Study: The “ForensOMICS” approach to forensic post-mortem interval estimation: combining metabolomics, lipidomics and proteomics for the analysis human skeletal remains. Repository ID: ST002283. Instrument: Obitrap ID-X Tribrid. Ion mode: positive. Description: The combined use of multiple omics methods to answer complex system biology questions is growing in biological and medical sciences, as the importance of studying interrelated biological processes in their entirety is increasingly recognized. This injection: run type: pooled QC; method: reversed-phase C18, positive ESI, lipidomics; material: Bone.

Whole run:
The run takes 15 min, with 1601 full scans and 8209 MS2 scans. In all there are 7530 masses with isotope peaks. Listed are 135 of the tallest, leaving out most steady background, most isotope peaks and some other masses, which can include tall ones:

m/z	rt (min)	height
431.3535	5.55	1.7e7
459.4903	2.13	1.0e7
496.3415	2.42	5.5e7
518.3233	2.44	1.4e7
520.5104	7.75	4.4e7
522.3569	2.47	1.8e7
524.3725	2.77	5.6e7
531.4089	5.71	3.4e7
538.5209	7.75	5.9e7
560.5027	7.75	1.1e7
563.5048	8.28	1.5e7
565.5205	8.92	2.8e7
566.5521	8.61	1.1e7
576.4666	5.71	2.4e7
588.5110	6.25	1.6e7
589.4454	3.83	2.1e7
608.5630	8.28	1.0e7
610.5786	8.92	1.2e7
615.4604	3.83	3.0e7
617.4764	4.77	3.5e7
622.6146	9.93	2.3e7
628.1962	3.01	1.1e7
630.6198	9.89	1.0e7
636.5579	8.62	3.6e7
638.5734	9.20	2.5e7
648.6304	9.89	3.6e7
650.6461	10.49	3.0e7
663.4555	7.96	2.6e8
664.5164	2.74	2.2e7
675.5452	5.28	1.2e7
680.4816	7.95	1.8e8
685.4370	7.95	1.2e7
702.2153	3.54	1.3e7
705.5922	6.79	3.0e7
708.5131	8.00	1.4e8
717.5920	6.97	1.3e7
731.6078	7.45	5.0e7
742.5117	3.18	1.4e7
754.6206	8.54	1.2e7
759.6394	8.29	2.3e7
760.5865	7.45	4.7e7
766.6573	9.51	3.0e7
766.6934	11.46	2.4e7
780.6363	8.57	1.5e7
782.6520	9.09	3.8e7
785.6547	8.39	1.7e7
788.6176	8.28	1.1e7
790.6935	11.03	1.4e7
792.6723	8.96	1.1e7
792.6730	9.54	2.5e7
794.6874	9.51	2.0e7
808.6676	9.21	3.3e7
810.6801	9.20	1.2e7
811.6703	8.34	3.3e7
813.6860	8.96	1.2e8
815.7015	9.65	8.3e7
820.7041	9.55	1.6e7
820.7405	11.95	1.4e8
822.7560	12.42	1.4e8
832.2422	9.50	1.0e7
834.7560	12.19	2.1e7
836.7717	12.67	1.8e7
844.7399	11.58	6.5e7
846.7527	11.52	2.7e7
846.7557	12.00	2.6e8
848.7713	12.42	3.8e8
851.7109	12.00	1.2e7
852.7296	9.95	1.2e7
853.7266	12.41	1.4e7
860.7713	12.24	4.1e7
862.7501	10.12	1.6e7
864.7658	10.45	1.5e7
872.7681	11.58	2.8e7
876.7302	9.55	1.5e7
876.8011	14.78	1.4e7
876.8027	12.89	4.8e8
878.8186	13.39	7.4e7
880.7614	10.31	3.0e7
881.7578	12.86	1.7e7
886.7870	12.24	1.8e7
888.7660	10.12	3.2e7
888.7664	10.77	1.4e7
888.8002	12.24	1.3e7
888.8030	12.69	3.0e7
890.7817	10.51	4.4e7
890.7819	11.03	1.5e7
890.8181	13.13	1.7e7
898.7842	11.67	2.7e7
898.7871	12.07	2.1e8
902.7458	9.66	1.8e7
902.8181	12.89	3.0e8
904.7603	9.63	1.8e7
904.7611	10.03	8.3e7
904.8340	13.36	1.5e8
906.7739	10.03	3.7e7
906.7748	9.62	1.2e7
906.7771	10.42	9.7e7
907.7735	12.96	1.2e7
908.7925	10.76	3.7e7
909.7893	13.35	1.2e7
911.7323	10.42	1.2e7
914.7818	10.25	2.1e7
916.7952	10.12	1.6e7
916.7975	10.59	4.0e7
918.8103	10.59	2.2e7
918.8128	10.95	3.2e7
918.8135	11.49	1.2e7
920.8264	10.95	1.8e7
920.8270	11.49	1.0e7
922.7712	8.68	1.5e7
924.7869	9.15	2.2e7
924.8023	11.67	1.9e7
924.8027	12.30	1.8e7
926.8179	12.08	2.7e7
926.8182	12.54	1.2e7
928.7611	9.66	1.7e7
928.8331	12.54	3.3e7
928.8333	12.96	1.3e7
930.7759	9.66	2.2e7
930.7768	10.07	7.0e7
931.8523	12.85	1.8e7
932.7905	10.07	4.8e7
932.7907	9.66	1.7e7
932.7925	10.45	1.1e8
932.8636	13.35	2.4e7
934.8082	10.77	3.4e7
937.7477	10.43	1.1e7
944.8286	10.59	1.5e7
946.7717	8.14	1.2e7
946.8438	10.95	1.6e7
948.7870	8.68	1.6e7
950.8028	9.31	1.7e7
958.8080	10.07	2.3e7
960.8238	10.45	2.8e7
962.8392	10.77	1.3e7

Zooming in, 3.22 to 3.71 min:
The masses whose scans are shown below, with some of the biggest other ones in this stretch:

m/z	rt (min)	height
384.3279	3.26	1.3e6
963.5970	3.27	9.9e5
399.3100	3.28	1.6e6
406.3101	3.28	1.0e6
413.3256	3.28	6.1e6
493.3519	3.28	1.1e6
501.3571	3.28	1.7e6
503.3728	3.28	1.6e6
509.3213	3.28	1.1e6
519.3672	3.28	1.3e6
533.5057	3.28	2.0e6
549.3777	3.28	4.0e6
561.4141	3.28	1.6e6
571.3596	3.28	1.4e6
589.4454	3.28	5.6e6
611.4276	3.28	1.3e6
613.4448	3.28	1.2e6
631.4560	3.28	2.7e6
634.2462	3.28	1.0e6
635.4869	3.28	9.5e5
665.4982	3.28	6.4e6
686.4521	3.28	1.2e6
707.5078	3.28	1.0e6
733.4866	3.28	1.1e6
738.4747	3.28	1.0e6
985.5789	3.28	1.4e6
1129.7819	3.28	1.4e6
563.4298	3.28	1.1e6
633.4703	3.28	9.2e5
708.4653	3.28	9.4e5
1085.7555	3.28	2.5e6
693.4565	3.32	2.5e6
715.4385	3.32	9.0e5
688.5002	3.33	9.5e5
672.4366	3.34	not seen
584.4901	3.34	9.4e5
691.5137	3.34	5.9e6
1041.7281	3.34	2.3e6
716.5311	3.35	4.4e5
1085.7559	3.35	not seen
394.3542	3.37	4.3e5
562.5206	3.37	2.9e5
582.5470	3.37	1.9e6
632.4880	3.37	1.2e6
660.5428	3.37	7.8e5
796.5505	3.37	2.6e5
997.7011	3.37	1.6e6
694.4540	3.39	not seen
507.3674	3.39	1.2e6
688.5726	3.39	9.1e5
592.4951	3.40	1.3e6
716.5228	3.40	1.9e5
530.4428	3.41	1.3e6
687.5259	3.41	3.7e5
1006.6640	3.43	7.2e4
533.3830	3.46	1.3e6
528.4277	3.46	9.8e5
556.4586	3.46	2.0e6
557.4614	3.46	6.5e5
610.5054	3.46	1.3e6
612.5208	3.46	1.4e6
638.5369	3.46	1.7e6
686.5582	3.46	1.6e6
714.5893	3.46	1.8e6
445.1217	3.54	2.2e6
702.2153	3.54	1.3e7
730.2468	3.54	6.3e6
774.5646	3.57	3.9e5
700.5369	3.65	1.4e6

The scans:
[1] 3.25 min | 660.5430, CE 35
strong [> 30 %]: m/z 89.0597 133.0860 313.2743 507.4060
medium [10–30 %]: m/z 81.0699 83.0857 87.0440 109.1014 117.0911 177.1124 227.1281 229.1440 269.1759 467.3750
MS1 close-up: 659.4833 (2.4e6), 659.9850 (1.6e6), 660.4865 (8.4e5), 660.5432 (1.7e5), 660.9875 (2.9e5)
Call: Ion formula probably C37H74NO8+. The spectrum may be mixed.
Assigned peaks:
- m/z 81.0699 C6H9+
- m/z 83.0857 C6H11+
- m/z 87.0440 C4H7O2+
- m/z 109.1014 C8H13+
- m/z 117.0911 C6H13O2+
- m/z 227.1281 C12H19O4+
- m/z 229.1440 C12H21O4+
- m/z 269.1759 C15H25O4+
- m/z 313.2743 C19H37O3+

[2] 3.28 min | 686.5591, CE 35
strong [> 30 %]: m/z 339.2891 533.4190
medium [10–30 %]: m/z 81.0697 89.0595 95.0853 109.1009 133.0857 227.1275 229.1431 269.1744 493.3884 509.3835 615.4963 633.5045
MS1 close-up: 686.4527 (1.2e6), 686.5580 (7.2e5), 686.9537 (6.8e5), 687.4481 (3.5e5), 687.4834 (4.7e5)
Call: Ion formula probably C39H76NO8+. The spectrum may be mixed.
Assigned peaks:
- m/z 81.0697 C6H9+
- m/z 95.0853 C7H11+
- m/z 109.1009 C8H13+
- m/z 227.1275 C12H19O4+
- m/z 229.1431 C12H21O4+
- m/z 269.1744 C15H25O4+
- m/z 339.2891 C21H39O3+
- m/z 615.4963 C39H67O5+

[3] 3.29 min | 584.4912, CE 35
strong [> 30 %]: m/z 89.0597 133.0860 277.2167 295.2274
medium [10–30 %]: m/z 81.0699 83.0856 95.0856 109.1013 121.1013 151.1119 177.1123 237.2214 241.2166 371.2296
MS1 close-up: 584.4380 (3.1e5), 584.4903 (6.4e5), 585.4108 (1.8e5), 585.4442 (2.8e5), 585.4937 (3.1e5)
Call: Ion formula probably C34H66NO6+.
Assigned peaks:
- m/z 81.0699 C6H9+
- m/z 83.0856 C6H11+
- m/z 95.0856 C7H11+
- m/z 109.1013 C8H13+
- m/z 121.1013 C9H13+
- m/z 151.1119 C10H15O+
- m/z 237.2214 C16H29O+
- m/z 241.2166 C15H29O2+
- m/z 277.2167 C18H29O2+
- m/z 295.2274 C18H31O3+

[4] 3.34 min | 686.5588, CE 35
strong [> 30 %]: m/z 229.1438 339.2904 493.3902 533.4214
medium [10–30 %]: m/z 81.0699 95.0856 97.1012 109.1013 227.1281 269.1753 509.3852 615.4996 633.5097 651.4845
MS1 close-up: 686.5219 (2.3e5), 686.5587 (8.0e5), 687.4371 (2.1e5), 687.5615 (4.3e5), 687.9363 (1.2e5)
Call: Ion formula probably C39H76NO8+.
Assigned peaks:
- m/z 81.0699 C6H9+
- m/z 95.0856 C7H11+
- m/z 97.1012 C7H13+
- m/z 109.1013 C8H13+
- m/z 227.1281 C12H19O4+
- m/z 229.1438 C12H21O4+
- m/z 269.1753 C15H25O4+
- m/z 339.2904 C21H39O3+
- m/z 615.4996 C39H67O5+
- m/z 633.5097 C39H69O6+ loss of 2 H2O + NH3

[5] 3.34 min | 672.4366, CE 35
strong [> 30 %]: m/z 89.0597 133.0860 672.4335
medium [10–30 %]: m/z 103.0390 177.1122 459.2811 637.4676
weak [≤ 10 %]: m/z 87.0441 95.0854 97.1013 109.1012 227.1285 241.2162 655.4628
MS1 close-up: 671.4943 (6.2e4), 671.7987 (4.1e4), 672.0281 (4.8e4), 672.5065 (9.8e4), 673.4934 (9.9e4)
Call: Ion formula probably C36H63KN3O6+. This ion alone may not settle the call.
Assigned peaks:
- m/z 87.0441 C4H7O2+
- m/z 95.0854 C7H11+
- m/z 97.1013 C7H13+
- m/z 103.0390 C4H7O3+
- m/z 109.1012 C8H13+
- m/z 227.1285 C12H19O4+
- m/z 241.2162 C15H29O2+
- m/z 672.4335 C36H63KN3O6+ precursor

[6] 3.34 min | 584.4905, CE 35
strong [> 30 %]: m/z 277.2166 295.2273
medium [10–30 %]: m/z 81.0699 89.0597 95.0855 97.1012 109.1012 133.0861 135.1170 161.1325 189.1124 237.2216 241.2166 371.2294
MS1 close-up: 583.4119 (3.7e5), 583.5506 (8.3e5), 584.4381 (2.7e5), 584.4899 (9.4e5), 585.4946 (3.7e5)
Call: Ion formula probably C34H66NO6+.
Assigned peaks:
- m/z 81.0699 C6H9+
- m/z 95.0855 C7H11+
- m/z 97.1012 C7H13+
- m/z 109.1012 C8H13+
- m/z 135.1170 C10H15+
- m/z 161.1325 C12H17+
- m/z 189.1124 C9H17O4+
- m/z 237.2216 C16H29O+
- m/z 241.2166 C15H29O2+
- m/z 277.2166 C18H29O2+
- m/z 295.2273 C18H31O3+

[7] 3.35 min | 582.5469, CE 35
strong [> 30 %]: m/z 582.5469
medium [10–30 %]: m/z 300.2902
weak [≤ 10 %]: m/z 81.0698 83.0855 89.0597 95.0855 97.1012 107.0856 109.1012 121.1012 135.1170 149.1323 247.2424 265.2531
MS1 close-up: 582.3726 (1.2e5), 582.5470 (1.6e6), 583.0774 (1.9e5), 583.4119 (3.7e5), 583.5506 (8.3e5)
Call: Ion formula probably C36H72NO4+.
Assigned peaks:
- m/z 81.0698 C6H9+
- m/z 83.0855 C6H11+
- m/z 95.0855 C7H11+
- m/z 97.1012 C7H13+
- m/z 107.0856 C8H11+
- m/z 109.1012 C8H13+
- m/z 121.1012 C9H13+
- m/z 135.1170 C10H15+
- m/z 149.1323 C11H17+
- m/z 247.2424 C18H31+
- m/z 265.2531 C18H33O+
- m/z 300.2902 C18H38NO2+
- m/z 582.5469 C36H72NO4+ precursor

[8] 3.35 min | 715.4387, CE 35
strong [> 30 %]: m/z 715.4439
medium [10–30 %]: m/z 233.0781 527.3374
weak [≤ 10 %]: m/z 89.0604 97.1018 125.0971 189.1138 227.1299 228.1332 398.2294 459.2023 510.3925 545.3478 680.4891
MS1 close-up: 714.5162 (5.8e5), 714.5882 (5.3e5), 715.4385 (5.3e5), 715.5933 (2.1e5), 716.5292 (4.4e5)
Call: Low-mass fragments fit 97.1018 C7H13+, 89.0604 C4H9O2+. Often a marker: 89.0604 (polyethylene glycol unit); isomers are possible. The spectrum may be mixed.

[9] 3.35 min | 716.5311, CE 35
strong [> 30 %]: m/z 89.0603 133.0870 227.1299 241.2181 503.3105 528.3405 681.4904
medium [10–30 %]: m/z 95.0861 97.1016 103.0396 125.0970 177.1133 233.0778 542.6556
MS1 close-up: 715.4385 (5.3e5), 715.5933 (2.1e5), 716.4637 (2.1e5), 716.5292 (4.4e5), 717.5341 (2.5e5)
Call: Low-mass fragments fit 103.0396 C4H7O3+, 97.1016 C7H13+, 95.0861 C7H11+, 89.0603 C4H9O2+. Often a marker: 89.0603 (polyethylene glycol unit); isomers are possible. The spectrum may be mixed.

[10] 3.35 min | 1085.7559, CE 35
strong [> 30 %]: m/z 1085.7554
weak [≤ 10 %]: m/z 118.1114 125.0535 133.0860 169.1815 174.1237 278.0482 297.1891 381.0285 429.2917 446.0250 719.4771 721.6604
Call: Ion formula probably C54H110NaO19+. This ion alone may not settle the call.

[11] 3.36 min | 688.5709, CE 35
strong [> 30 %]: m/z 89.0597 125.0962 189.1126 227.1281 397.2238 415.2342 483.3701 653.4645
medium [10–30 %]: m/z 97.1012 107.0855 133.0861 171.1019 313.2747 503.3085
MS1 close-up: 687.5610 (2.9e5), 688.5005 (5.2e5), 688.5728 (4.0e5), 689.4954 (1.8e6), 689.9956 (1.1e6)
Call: Low-mass fragments fit 171.1019 C9H15O3+, 125.0962 C8H13O+, 107.0855 C8H11+, 97.1012 C7H13+, 89.0597 C4H9O2+. Often a marker: 89.0597 (polyethylene glycol unit); isomers are possible. The spectrum may be mixed.

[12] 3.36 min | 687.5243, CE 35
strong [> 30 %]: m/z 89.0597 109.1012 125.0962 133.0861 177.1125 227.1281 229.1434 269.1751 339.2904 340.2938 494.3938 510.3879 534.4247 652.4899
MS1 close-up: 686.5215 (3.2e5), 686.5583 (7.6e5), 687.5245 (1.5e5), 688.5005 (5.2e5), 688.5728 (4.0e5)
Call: Low-mass fragments fit 125.0962 C8H13O+, 109.1012 C8H13+, 89.0597 C4H9O2+. Often a marker: 89.0597 (polyethylene glycol unit); isomers are possible. The spectrum may be mixed.

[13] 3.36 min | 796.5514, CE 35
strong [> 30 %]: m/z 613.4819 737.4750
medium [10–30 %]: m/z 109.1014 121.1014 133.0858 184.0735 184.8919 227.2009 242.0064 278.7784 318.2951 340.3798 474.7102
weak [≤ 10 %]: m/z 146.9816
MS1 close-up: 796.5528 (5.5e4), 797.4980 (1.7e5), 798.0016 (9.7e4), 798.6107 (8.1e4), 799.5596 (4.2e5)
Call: A weak lead: PC 34:2;O, C42H80NO9P, [M+Na]+. This scan alone may not settle the call.
Assigned peaks:
- m/z 109.1014 C8H13+
- m/z 121.1014 C9H13+
- m/z 146.9816 C2H5NaO4P+
- m/z 227.2009 C14H27O2+
- m/z 737.4750 C39H71NaO9P+ loss of C3H9N

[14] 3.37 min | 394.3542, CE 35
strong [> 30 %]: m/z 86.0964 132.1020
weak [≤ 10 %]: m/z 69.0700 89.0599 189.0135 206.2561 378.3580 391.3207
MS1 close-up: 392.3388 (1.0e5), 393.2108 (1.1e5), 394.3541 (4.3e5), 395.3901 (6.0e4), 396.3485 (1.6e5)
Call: Low-mass fragments fit 132.1020 C6H14NO2+, 89.0599 C4H9O2+, 86.0964 C5H12N+, 69.0700 C5H9+. Often a marker: 86.0964 (leucine or isoleucine immonium); isomers are possible.

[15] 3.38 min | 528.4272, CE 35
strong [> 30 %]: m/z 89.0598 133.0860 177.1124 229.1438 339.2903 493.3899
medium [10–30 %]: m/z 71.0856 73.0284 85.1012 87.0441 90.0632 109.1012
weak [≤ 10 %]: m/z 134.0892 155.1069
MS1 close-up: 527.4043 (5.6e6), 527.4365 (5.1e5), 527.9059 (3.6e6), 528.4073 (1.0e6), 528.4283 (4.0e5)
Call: Ion formula probably C30H58NO6+. The spectrum may be mixed.
Assigned peaks:
- m/z 71.0856 C5H11+
- m/z 73.0284 C3H5O2+
- m/z 85.1012 C6H13+
- m/z 87.0441 C4H7O2+
- m/z 109.1012 C8H13+
- m/z 155.1069 C9H15O2+
- m/z 229.1438 C12H21O4+
- m/z 339.2903 C21H39O3+
- m/z 493.3899 C30H53O5+ loss of H2O + NH3

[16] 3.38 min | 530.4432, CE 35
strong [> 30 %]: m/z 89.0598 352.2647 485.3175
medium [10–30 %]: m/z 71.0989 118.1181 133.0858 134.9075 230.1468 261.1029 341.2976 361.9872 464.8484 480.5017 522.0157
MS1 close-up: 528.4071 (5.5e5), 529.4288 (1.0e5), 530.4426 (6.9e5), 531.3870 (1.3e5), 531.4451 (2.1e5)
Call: Ion formula probably C30H60NO6+. This scan alone may not settle the call. Some main peaks are unassigned, so the spectrum may be mixed.

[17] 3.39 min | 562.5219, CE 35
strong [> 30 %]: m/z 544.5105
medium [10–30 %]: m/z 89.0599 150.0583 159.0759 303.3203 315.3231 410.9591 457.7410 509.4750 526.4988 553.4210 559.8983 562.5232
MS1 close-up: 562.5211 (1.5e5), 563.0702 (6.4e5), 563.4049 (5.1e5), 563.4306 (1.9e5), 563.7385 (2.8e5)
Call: Ion formula probably C36H68NO3+. This scan alone may not settle the call. The spectrum may be mixed.
Chance of each structure for C36H67NO3 [M+H]+:
- 0.16 CCCCCCCCCCCCNCCCC(C)C1CCC2C3C(O)CC4CC(O)CCC4(C)C3CC(O)C12C
- 0.84 not listed
Assigned peaks:
- m/z 526.4988 C36H64NO+ loss of 2 H2O
- m/z 544.5105 C36H66NO2+ loss of H2O
- m/z 562.5232 C36H68NO3+ precursor

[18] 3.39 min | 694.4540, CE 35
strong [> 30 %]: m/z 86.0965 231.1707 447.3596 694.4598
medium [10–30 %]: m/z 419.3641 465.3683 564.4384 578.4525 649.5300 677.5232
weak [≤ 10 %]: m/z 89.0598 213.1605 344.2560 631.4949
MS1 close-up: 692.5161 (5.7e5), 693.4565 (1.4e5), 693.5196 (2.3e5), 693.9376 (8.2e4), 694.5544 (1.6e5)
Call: Low-mass fragments fit 89.0598 C4H9O2+, 86.0965 C5H12N+. Often a marker: 86.0965 (leucine or isoleucine immonium); isomers are possible.

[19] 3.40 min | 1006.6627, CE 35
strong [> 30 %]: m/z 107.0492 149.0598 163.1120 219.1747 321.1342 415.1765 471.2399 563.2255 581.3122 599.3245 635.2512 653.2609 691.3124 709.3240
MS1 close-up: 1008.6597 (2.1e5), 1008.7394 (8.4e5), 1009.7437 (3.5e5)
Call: Low-mass fragments fit 163.1120 C11H15O+, 107.0492 C7H7O+.

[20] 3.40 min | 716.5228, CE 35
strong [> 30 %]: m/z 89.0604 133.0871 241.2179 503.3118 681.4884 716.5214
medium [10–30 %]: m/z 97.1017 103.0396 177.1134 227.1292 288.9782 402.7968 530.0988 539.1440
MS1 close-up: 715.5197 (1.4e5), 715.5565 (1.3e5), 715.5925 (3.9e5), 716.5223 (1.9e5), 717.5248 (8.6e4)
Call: Ion formula probably C39H75NO8P+. The call may need more than this one scan.

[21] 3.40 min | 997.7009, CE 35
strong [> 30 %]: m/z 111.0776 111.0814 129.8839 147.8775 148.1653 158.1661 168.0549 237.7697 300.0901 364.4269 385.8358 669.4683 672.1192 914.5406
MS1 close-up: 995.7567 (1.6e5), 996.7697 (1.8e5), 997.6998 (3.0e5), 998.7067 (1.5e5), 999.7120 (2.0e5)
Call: Composition C50H102NaO17+; not identified further. This ion alone may not settle the call. Some main peaks are unassigned, so the spectrum may be mixed.

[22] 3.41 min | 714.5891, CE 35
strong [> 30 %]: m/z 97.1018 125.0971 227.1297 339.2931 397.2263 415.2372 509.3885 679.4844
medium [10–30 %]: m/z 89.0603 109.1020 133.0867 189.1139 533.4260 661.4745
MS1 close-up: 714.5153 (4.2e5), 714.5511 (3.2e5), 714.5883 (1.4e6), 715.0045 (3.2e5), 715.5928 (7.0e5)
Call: Ion formula probably C41H80NO8+. This ion alone may not settle the call.

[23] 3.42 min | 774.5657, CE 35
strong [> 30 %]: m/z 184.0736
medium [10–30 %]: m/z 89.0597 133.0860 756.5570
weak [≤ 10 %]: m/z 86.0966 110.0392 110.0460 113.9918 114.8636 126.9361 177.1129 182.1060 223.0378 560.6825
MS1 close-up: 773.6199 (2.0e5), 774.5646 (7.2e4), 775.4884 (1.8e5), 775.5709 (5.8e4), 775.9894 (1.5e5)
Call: Likely the lipid PC 34:2;O (C42H80NO9P, [M+H]+).
Assigned peaks:
- m/z 86.0966 C5H12N+
- m/z 184.0736 C5H15NO4P+
- m/z 756.5570 C42H79NO8P+ loss of H2O

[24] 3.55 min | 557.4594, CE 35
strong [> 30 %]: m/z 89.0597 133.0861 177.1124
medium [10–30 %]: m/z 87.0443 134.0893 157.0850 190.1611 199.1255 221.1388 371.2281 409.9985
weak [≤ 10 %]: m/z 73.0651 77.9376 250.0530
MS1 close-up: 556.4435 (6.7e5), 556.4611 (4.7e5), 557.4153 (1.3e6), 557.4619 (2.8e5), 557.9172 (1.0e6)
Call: Ion formula probably C36H61O4+. This ion alone may not settle the call. The spectrum may be mixed.
Assigned peaks:
- m/z 73.0651 C4H9O+
- m/z 87.0443 C4H7O2+
- m/z 157.0850 C8H13O3+

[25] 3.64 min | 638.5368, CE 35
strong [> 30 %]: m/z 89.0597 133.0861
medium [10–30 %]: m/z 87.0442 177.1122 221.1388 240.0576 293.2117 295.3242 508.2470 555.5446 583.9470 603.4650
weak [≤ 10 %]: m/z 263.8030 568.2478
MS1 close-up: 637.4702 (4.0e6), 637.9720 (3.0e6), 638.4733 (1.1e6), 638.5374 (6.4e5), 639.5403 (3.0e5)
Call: Ion formula probably C38H72NO6+. The spectrum may be mixed.
Assigned peaks:
- m/z 87.0442 C4H7O2+
- m/z 293.2117 C18H29O3+

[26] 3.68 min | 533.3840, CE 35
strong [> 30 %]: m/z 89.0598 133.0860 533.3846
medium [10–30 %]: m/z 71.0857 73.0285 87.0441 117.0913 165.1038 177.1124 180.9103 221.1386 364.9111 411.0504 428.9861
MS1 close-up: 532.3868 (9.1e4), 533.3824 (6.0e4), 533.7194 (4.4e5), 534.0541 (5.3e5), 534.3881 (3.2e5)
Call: Low-mass fragments fit 117.0913 C6H13O2+, 89.0598 C4H9O2+, 87.0441 C4H7O2+, 73.0285 C3H5O2+, 71.0857 C5H11+. Often a marker: 89.0598 (polyethylene glycol unit); isomers are possible. The spectrum may be mixed.

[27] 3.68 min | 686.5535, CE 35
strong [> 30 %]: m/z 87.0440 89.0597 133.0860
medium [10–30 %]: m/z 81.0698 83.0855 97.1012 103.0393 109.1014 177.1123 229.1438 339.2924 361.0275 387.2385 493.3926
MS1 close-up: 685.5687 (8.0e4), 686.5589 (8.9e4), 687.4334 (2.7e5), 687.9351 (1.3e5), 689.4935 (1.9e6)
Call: Low-mass fragments fit 109.1014 C8H13+, 103.0393 C4H7O3+, 97.1012 C7H13+, 89.0597 C4H9O2+, 87.0440 C4H7O2+, 83.0855 C6H11+, 81.0698 C6H9+. Often a marker: 89.0597 (polyethylene glycol unit); isomers are possible.

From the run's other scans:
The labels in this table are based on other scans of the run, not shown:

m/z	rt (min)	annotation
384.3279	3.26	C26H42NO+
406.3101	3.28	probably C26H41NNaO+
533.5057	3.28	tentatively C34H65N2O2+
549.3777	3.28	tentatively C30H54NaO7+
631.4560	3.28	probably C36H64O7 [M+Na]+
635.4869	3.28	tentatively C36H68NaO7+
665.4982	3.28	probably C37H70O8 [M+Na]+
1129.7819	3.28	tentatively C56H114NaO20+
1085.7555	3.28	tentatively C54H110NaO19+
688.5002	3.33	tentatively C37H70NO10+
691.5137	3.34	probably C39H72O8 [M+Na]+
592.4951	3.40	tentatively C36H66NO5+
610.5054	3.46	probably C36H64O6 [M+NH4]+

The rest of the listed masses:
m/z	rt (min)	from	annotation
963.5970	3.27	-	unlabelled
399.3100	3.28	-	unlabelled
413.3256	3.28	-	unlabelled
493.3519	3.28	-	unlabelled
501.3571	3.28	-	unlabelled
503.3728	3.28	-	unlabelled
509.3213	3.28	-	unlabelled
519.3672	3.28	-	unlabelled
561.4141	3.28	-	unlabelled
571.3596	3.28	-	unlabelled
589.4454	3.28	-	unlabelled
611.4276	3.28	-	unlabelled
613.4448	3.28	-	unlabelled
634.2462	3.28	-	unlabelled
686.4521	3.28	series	likely an ethoxylated polymer, in a series with steps of C2H4O
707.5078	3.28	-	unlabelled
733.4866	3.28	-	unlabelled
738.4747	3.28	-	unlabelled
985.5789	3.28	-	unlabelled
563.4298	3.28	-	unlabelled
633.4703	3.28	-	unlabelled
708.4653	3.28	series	likely an ethoxylated polymer, in a series with steps of C2H4O
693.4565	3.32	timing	probably [M+Na]+ of the molecule that gives 688.5002 (tentatively C37H66O10)
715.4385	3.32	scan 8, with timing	probably [M+2Na-H]+ of the molecule that gives 688.5002 (tentatively C37H66O10)
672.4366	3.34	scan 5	tentatively C36H63KN3O6+ (not in the survey scan, so doubtful)
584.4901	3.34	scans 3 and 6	tentatively C34H66NO6+
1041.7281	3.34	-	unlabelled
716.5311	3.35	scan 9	unlabelled
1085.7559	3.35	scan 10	tentatively C54H110NaO19+ (not in the survey scan, so doubtful)
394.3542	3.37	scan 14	unlabelled
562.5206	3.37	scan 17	tentatively C36H68NO3+ (the spectrum may be mixed)
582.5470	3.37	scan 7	tentatively C36H72NO4+
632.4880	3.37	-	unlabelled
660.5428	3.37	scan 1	tentatively C37H74NO8+ (the spectrum may be mixed)
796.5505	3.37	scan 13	tentatively PC 34:2;O, C42H80NO9P [M+Na]+
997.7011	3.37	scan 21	probably C50H102NaO17+ (the spectrum may be mixed)
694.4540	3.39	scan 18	unlabelled
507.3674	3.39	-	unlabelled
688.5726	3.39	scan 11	unlabelled
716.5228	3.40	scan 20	tentatively C39H75NO8P+
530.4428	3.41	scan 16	tentatively C30H60NO6+ (the spectrum may be mixed)
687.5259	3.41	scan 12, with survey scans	probably an isotope peak of 686.5215
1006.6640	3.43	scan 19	unlabelled
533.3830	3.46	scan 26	unlabelled
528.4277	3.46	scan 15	tentatively C30H58NO6+ (the spectrum may be mixed)
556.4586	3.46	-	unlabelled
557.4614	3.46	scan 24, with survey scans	probably an isotope peak of 556.4586, and not the ion that its scan alone suggests
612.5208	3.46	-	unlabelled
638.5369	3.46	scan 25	tentatively C38H72NO6+ (the spectrum may be mixed)
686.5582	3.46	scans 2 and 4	tentatively C39H76NO8+ (the spectrum may be mixed)
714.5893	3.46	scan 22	tentatively C41H80NO8+
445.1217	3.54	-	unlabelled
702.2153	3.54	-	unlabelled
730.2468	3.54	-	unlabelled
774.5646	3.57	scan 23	likely PC 34:2;O, C42H80NO9P [M+H]+
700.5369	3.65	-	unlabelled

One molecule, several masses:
- At 3.33 min, 3 masses probably come from one molecule, C37H66O10: 688.5002 [M+NH4]+, 693.4565 [M+Na]+ and 715.4385 [M+2Na-H]+.